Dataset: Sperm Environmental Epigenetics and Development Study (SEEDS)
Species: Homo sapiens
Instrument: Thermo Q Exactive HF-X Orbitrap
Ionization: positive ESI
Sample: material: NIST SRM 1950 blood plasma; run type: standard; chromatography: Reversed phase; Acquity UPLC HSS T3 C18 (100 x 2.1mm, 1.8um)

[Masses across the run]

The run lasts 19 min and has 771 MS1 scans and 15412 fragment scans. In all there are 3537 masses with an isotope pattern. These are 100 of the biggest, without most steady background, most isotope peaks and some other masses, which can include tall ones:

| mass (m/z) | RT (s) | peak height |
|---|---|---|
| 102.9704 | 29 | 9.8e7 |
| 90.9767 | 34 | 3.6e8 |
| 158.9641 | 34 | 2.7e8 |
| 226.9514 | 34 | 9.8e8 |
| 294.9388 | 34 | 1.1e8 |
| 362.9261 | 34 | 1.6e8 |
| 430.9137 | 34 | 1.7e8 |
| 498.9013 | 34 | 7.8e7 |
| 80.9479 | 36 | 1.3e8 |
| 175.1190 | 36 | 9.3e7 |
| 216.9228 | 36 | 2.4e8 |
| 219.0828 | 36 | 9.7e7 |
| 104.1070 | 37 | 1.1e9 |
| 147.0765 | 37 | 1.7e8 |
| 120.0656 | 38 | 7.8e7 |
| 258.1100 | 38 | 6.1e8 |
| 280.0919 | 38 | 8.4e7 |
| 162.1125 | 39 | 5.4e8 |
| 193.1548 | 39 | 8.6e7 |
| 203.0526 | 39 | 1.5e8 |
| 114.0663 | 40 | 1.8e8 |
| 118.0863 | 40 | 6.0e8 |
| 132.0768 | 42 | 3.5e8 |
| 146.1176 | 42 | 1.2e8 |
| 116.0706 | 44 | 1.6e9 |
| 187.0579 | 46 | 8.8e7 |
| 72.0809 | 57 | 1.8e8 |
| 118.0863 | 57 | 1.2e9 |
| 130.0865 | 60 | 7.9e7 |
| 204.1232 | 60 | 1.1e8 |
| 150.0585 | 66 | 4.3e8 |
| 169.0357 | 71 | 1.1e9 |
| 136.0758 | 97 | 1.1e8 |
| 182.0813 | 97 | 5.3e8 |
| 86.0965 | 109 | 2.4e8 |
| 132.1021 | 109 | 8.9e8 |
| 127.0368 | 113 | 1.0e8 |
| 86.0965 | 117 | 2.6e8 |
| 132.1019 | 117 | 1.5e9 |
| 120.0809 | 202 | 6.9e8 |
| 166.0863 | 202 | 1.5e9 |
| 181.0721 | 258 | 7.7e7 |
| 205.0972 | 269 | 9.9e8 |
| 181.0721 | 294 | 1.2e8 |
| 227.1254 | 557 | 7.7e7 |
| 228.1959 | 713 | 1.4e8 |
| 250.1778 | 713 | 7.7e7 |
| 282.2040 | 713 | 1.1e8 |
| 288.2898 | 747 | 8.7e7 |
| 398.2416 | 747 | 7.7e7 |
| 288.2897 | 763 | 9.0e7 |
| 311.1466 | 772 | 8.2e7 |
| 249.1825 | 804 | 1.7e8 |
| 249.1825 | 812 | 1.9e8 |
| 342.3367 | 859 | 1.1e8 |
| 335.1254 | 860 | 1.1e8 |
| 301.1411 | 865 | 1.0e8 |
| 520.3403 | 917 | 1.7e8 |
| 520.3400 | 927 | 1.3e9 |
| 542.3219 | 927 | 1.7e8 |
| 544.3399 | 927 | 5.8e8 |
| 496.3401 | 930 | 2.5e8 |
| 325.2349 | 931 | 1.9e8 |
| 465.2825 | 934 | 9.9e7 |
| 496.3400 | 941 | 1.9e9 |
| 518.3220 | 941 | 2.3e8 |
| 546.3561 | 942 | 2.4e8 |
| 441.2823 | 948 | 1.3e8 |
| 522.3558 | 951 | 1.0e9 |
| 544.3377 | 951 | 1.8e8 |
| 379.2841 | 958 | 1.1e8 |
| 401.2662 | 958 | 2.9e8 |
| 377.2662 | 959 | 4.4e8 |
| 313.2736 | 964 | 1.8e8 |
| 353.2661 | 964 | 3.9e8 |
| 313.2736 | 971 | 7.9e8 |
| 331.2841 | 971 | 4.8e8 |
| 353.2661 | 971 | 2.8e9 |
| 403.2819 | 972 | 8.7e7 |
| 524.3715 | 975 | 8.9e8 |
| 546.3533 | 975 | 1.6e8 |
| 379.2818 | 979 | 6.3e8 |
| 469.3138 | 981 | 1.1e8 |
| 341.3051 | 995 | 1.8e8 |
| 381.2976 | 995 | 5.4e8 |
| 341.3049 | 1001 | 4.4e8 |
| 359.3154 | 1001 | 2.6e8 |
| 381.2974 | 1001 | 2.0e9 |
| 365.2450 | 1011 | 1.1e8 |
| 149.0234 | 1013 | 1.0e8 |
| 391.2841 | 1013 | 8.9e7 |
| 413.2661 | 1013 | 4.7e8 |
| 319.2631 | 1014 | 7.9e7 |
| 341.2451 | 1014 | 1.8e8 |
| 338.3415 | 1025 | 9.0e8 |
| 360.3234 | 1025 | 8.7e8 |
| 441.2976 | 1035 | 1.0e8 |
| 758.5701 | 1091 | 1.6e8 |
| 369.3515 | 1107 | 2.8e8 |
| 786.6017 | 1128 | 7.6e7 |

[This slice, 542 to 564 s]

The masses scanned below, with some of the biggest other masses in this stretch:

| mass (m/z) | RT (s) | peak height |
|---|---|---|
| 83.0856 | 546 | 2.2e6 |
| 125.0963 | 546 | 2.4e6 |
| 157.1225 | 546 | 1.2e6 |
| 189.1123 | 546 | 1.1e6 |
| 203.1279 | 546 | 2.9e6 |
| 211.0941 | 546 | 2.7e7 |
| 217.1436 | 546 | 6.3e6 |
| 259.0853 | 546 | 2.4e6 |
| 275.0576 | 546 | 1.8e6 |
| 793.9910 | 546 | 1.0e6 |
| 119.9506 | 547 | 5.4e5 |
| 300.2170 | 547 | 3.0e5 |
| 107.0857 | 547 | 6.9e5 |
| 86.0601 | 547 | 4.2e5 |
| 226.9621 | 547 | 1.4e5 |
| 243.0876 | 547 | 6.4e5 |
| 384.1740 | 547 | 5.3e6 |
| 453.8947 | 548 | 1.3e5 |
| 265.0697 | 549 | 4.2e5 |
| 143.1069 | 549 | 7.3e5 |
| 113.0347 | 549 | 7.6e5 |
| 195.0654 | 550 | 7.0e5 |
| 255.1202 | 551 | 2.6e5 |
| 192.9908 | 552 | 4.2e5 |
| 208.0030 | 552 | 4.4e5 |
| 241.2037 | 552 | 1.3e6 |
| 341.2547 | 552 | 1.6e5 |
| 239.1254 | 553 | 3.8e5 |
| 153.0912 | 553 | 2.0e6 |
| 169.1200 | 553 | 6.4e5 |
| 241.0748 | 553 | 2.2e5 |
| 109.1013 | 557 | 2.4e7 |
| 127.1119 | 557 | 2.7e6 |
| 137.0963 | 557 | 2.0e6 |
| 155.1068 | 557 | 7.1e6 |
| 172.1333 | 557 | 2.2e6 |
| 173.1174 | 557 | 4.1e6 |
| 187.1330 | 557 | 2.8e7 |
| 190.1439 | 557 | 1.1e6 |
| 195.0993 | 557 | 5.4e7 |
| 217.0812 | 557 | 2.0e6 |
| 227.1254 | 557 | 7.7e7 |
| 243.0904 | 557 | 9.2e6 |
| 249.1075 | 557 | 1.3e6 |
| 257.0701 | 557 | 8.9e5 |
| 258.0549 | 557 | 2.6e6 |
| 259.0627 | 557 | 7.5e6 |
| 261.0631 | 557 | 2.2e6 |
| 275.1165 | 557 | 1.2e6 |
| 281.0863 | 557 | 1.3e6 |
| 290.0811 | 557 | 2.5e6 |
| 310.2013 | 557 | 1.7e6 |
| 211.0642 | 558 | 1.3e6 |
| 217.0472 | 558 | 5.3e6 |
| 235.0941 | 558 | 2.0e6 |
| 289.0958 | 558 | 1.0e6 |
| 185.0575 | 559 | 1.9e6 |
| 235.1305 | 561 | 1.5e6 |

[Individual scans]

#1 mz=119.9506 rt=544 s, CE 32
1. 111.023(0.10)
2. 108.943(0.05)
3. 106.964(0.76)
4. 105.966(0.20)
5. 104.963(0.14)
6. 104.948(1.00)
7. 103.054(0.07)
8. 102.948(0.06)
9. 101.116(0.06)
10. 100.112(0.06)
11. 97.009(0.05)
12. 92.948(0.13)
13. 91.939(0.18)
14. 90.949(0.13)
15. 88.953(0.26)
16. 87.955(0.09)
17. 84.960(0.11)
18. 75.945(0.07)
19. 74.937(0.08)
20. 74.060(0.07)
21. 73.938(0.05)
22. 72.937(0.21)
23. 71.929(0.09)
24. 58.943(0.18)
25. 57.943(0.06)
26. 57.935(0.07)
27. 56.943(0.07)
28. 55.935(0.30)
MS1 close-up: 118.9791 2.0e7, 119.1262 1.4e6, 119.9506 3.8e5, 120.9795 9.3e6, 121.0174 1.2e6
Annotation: Likely inorganic or metal-containing ion. (p = 0.80) The spectrum may be mixed.

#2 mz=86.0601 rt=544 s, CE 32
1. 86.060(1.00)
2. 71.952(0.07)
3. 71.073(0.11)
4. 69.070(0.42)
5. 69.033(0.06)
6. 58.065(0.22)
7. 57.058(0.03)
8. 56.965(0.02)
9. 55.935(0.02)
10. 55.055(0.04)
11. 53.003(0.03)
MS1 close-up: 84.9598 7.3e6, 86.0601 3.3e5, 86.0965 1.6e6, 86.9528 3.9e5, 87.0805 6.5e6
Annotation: The ion is C4H8NO+. May be an in-source fragment. The spectrum may be mixed.

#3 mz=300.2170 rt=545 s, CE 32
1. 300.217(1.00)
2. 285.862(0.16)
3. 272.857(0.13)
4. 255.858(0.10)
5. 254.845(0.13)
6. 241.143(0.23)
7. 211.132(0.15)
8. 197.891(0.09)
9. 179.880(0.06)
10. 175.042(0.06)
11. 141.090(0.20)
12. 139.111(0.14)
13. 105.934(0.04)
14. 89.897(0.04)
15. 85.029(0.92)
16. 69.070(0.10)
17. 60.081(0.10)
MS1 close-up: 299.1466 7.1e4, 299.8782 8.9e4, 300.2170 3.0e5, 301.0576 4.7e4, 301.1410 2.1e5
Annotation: [M+H]+ of CAR 9:1, C16H29NO4 (rule-based lipid annotation).
Annotated peaks:
  300.217 = C16H30NO4+ precursor
  211.132 = C12H19O3+ loss of C4H11NO
  141.090 = C8H13O2+ loss of C8H17NO2
  139.111 = C9H15O+ loss of C7H15NO3
  85.029 = C4H5O2+
  69.070 = C5H9+
  60.081 = C3H10N+

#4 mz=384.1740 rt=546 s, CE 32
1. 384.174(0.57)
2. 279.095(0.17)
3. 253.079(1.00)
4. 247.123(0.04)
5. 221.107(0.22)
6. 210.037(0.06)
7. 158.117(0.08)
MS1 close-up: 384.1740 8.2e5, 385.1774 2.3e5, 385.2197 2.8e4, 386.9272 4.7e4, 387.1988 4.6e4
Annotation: Level 2: Quetiapine | C21H25N3O2S | [M+H]+ | OCCOCCN1CCN(C2=Nc3ccccc3Sc3ccccc32)CC1. Class: Organoheterocyclic compounds / Benzothiazepines.
Annotated peaks:
  384.174 = C21H26N3O2S+ precursor
  279.095 = C17H15N2S+ loss of C4H11NO2
  253.079 = C15H13N2S+ loss of C6H13NO2
  247.123 = C17H15N2+ loss of C4H11NO2S
  221.107 = C15H13N2+ loss of C6H13NO2S
  210.037 = C13H8NS+ (piece *C1=Nc2ccccc2Sc2ccccc21)
  158.117 = C8H16NO2+

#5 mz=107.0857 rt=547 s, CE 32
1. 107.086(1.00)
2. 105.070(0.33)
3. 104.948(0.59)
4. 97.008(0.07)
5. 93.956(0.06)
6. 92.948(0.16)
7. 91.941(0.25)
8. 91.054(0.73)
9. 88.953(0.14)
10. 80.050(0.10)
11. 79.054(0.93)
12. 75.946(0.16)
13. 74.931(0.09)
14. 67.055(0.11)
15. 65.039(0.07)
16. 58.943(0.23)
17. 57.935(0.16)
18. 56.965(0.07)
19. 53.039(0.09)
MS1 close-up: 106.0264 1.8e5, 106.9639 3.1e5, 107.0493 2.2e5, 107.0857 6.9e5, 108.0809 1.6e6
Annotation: The ion is C8H11+. May be an in-source fragment. The spectrum may be mixed.

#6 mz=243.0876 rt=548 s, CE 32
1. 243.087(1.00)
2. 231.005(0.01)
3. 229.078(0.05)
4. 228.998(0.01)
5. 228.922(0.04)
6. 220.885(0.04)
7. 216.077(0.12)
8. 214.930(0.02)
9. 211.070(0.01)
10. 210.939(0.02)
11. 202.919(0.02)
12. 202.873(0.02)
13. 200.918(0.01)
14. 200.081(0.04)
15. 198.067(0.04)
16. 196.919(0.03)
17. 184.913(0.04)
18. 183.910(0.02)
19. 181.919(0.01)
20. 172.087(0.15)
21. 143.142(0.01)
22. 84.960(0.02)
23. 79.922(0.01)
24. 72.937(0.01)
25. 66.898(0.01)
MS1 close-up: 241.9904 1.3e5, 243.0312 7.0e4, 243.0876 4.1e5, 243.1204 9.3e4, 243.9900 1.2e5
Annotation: [M+H]+ of C12H10N4O2; best candidate, uncertain: lumichrome, Cc1cc2nc3[nH]c(=O)[nH]c(=O)c3nc2cc1C. (p = 0.65). Class: Pteridines and derivatives.
Annotated peaks:
  243.087 = C12H11N4O2+ precursor
  216.077 = C11H10N3O2+ loss of HCN
  200.081 = C11H10N3O+ loss of HNCO
  198.067 = C11H8N3O+ loss of CH3NO
  172.087 = C10H10N3+ loss of C2HNO2
Possible structures for C12H10N4O2 [M+H]+ (probability):
  lumichrome, Cc1cc2nc3[nH]c(=O)[nH]c(=O)c3nc2cc1C 65%
  6,9-dimethyl-1H-benzo[g]pteridine-2,4-dione, Cc1ccc(C)c2nc3c(=O)[nH]c(=O)[nH]c3nc12 6%
  Cc1cc2nc3[nH]c(=O)c(=O)[nH]c3nc2cc1C 6%
  1,8-dimethylbenzo[g]pteridine-2,4-dione, Cc1ccc2nc3c(=O)[nH]c(=O)n(C)c3nc2c1 3%
  none of these 20%

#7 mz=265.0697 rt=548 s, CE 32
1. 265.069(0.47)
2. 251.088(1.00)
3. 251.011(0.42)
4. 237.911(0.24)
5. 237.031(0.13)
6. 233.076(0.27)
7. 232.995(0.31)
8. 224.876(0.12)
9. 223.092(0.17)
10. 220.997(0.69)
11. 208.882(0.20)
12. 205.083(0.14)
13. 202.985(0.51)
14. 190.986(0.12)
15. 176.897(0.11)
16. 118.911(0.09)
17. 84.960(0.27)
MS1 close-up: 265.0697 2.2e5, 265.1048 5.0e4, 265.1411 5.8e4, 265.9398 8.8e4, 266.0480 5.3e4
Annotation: The ion is C12H10N4NaO2+. Another ion of the same compound would help confirm this. Much of the strong signal is not assigned to this ion.

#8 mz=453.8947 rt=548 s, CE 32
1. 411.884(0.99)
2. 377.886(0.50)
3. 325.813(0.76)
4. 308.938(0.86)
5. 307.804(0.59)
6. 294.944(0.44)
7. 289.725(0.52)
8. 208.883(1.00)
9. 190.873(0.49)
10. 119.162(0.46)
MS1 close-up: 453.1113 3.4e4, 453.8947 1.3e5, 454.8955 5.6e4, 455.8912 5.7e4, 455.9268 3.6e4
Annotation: Likely inorganic or metal-containing ion. (p = 0.65)

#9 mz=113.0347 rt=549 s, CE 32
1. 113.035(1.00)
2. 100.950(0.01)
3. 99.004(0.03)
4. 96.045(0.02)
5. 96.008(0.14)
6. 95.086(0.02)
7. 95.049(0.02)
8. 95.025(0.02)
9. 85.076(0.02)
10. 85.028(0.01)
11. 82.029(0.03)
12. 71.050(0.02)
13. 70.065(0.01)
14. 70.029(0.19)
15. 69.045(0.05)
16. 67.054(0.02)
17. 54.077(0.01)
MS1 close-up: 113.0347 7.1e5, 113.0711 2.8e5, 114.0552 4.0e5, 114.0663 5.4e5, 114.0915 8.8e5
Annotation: C4H5N2O2+; most likely C4H4N2O2 as [M+H]+. No structure assigned. (p = 0.99). Class: Diazines.
Annotated peaks:
  113.035 = C4H5N2O2+ precursor
  96.008 = C4H2NO2+ loss of NH3
  95.025 = C4H3N2O+ loss of H2O
  70.029 = C3H4NO+ loss of HNCO
  69.045 = C3H5N2+ loss of CO2
Possible structures for C4H4N2O2 [M+H]+ (probability):
  Uracil, O=c1cc[nH]c(=O)[nH]1 48%
  none of these 52%

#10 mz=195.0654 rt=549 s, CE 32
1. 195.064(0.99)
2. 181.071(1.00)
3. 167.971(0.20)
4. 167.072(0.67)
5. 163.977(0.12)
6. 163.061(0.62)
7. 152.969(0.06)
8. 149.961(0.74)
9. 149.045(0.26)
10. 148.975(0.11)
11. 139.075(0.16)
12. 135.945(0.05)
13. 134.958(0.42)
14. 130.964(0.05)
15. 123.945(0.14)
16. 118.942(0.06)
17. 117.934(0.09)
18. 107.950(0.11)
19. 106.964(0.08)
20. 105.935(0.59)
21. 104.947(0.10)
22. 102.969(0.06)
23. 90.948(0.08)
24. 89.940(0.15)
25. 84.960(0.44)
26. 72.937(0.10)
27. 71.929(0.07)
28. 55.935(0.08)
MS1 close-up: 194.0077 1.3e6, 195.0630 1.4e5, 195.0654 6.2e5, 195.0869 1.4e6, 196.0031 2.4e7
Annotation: Ion formula probably C10H11O4+. A better scan would help confirm this. Much of the strong signal is not assigned to this ion. The spectrum may be mixed.

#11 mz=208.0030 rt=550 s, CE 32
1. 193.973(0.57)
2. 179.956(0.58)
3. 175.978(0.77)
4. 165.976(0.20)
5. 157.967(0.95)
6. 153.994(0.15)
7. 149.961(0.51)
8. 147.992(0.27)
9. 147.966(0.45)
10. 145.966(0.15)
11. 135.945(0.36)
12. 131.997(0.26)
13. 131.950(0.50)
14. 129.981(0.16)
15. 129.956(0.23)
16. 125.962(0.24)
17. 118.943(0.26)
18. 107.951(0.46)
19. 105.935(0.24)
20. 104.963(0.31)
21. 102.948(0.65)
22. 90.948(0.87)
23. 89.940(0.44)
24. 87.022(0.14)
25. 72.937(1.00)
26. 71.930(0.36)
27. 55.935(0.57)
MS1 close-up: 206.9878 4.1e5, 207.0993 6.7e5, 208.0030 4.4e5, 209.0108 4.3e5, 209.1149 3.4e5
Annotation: Likely inorganic or metal-containing ion. (p = 0.80) The spectrum may be mixed.

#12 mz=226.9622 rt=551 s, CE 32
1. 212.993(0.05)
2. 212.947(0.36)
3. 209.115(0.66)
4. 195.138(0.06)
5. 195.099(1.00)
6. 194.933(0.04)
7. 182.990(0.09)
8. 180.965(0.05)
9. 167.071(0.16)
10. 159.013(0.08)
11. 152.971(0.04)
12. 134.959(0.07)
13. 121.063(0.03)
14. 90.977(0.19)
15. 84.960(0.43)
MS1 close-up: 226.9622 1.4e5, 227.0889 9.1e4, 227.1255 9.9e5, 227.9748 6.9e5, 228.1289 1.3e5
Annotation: Likely inorganic or metal-containing ion. A better scan would help confirm this. (p = 0.78) The spectrum may be mixed.

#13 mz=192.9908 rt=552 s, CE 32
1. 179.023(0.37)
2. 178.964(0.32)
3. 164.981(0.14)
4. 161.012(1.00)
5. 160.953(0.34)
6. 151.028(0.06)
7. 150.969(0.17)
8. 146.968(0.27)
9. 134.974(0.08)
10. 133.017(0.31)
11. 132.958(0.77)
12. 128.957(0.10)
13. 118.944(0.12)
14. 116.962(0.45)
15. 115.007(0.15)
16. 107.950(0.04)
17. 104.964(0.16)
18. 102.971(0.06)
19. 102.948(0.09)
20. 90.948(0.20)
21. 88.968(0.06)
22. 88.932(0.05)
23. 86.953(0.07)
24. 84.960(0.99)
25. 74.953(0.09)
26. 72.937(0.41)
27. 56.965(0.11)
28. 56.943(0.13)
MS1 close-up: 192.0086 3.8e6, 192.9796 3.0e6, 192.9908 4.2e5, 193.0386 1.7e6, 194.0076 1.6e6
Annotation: Likely inorganic or metal-containing ion. (p = 0.80) The spectrum may be mixed.

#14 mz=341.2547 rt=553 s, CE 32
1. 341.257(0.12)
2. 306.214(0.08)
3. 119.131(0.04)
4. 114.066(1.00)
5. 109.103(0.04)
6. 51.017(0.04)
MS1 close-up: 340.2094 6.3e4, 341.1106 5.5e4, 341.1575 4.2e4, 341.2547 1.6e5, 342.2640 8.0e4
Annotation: Fragments with one fitting formula: 114.066 C4H8N3O+. Candidate ion formulas, none certain: C17H33N4O3+, score 0.15. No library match.

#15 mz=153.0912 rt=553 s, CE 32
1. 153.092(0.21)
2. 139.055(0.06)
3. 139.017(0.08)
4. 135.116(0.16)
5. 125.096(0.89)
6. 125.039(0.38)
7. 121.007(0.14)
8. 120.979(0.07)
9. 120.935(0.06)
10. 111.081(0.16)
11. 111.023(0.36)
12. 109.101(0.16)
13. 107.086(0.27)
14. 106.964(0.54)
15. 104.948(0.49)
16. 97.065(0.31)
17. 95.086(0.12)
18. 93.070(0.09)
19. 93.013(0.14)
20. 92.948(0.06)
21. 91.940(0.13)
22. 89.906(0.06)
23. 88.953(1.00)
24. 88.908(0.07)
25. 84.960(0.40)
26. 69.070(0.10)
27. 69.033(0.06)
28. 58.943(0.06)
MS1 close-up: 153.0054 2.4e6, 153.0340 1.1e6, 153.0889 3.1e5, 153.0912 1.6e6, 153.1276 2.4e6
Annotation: Ion formula probably C9H13O2+. Much of the strong signal is not assigned to this ion. The spectrum may be mixed.

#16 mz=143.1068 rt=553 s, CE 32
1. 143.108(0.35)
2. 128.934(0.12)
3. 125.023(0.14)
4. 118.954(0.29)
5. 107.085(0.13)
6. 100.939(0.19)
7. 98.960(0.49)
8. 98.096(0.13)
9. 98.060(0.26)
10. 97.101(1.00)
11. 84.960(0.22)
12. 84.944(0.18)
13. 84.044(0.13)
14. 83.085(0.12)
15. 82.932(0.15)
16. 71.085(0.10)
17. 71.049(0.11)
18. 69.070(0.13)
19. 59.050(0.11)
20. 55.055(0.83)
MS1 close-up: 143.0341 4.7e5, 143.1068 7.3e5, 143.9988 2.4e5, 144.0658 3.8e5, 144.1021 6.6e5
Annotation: C8H15O2+; most likely C8H14O2 as [M+H]+. No structure assigned. (p = 0.74) The spectrum may be mixed.
Annotated peaks:
  143.108 = C8H15O2+ precursor
  107.085 = C8H11+ loss of 2 H2O
  97.101 = C7H13+ loss of CH2O2
  83.085 = C6H11+ loss of C2H4O2
  71.085 = C5H11+ loss of C3H4O2
  71.049 = C4H7O+ loss of C4H8O
  69.070 = C5H9+ loss of C3H6O2
  59.050 = C3H7O+ loss of C5H8O
  55.055 = C4H7+ loss of C4H8O2

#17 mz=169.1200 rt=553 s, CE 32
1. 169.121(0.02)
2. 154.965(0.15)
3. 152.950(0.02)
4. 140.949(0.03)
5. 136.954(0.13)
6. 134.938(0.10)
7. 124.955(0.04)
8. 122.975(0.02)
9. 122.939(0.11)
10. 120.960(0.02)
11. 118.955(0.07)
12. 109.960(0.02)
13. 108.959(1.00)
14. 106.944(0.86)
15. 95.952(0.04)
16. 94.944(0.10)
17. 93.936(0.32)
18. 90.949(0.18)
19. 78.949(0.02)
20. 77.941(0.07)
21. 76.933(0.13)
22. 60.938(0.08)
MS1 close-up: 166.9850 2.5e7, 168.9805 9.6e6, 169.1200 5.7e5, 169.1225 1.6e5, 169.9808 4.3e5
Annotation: Likely inorganic or metal-containing ion. (p = 0.80) The spectrum may be mixed.

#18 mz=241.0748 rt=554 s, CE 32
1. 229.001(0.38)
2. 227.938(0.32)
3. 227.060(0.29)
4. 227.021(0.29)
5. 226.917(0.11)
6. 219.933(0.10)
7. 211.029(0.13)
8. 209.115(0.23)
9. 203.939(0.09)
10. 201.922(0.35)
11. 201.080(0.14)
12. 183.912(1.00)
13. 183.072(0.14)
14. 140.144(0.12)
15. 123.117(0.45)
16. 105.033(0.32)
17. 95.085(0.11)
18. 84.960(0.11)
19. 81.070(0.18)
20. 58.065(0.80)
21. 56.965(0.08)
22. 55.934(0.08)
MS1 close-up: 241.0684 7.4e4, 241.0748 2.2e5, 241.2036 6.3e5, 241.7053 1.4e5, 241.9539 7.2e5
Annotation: Fragments with one fitting formula: 81.070 C6H9+, 58.065 C3H8N+. No formula scored well. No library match. The spectrum may be mixed.

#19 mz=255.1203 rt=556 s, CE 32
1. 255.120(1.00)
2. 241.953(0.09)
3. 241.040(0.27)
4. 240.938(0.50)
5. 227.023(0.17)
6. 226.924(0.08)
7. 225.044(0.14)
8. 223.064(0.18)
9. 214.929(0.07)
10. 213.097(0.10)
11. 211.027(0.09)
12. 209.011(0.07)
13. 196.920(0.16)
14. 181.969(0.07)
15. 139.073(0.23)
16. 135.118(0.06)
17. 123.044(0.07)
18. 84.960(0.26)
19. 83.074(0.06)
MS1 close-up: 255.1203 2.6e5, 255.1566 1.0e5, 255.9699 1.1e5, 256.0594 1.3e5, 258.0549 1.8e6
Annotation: The ion is C11H20NaO5+. Another ion of the same compound would help confirm this. Much of the strong signal is not assigned to this ion.

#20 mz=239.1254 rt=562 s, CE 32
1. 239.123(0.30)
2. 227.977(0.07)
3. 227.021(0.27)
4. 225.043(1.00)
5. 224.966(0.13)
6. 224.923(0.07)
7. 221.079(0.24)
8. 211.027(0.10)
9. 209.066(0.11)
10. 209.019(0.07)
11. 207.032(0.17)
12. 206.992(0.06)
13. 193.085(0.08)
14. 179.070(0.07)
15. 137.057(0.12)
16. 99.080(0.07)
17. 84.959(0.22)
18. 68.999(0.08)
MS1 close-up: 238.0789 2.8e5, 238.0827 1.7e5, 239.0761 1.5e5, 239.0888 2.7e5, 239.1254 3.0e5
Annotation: Likely siloxane background ion. (p = 0.95) The spectrum may be mixed.

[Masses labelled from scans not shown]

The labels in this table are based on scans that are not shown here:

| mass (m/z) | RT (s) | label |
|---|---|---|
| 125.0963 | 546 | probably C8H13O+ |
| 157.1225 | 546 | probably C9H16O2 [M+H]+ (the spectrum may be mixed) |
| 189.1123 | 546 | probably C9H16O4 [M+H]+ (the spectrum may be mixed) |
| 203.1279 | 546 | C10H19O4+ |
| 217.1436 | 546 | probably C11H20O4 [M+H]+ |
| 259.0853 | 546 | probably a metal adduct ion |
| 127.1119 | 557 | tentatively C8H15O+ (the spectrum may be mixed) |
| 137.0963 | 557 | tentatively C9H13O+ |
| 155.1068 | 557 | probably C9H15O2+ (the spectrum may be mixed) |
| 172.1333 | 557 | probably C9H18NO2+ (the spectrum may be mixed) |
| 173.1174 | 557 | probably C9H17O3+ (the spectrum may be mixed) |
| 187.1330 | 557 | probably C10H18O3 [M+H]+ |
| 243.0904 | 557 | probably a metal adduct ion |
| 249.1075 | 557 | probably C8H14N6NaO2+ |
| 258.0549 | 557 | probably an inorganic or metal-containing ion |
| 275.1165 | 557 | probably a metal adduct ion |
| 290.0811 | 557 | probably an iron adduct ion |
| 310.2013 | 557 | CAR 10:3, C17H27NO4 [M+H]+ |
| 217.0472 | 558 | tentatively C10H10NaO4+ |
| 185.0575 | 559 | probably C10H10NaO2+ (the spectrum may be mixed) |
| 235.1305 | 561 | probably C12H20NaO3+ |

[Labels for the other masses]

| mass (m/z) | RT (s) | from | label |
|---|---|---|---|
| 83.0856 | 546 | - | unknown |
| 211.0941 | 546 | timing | probably [M+Na]+ of the molecule that gives 189.1123 (C9H16O4) |
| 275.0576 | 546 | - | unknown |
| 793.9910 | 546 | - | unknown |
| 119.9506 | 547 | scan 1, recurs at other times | probably an inorganic or metal-containing ion (perhaps background, or a peak's tail) |
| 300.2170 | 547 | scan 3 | CAR 9:1, C16H29NO4 [M+H]+ |
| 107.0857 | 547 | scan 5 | probably C8H11+ (the spectrum may be mixed) |
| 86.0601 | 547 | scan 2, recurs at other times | probably C4H8NO+ (the spectrum may be mixed) (perhaps background, or a peak's tail) |
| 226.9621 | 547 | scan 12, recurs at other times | probably an inorganic or metal-containing ion (perhaps background, or a peak's tail) |
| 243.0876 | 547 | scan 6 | tentatively lumichrome, C12H10N4O2 [M+H]+ |
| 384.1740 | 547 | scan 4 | putatively Quetiapine, C21H25N3O2S [M+H]+ |
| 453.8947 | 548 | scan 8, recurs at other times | probably an inorganic or metal-containing ion (perhaps background, or a peak's tail) |
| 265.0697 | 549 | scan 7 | probably C12H10N4NaO2+ (the spectrum may be mixed) |
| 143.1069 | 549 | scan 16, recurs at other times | probably C8H14O2 [M+H]+ (the spectrum may be mixed) (perhaps background, or a peak's tail) |
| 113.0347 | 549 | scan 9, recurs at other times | probably C4H4N2O2 [M+H]+ (perhaps background, or a peak's tail) |
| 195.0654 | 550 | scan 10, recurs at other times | tentatively C10H11O4+ (the spectrum may be mixed) (perhaps background, or a peak's tail) |
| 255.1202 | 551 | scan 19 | probably C11H20NaO5+ (the spectrum may be mixed) |
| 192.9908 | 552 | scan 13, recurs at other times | probably an inorganic or metal-containing ion (perhaps background, or a peak's tail) |
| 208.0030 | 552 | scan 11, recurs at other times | probably an inorganic or metal-containing ion (perhaps background, or a peak's tail) |
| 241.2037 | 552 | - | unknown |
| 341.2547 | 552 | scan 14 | unknown |
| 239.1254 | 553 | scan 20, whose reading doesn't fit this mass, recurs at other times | unknown (perhaps background, or a peak's tail) |
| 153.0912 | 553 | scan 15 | tentatively C9H13O2+ (the spectrum may be mixed) |
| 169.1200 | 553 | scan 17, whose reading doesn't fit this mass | unknown |
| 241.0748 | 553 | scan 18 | unknown |
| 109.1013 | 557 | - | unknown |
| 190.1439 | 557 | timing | probably [M+NH4]+ of the molecule that gives 173.1174 (C9H16O3) |
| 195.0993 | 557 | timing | probably [M+Na]+ of the molecule that gives 173.1174 (C9H16O3) |
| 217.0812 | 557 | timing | probably [M+2Na-H]+ of the molecule that gives 173.1174 (C9H16O3) |
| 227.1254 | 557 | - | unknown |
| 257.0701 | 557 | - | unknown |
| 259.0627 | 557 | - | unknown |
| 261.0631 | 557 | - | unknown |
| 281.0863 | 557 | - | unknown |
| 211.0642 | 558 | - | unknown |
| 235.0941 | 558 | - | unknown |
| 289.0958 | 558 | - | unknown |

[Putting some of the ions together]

- At 546 s, 2 masses probably come from one molecule, C9H16O4: 189.1123 [M+H]+ and 211.0941 [M+Na]+.
- At 557 s, 4 masses probably come from one molecule, C9H16O3: 173.1174 [M+H]+, 195.0993 [M+Na]+, 190.1439 [M+NH4]+ and 217.0812 [M+2Na-H]+.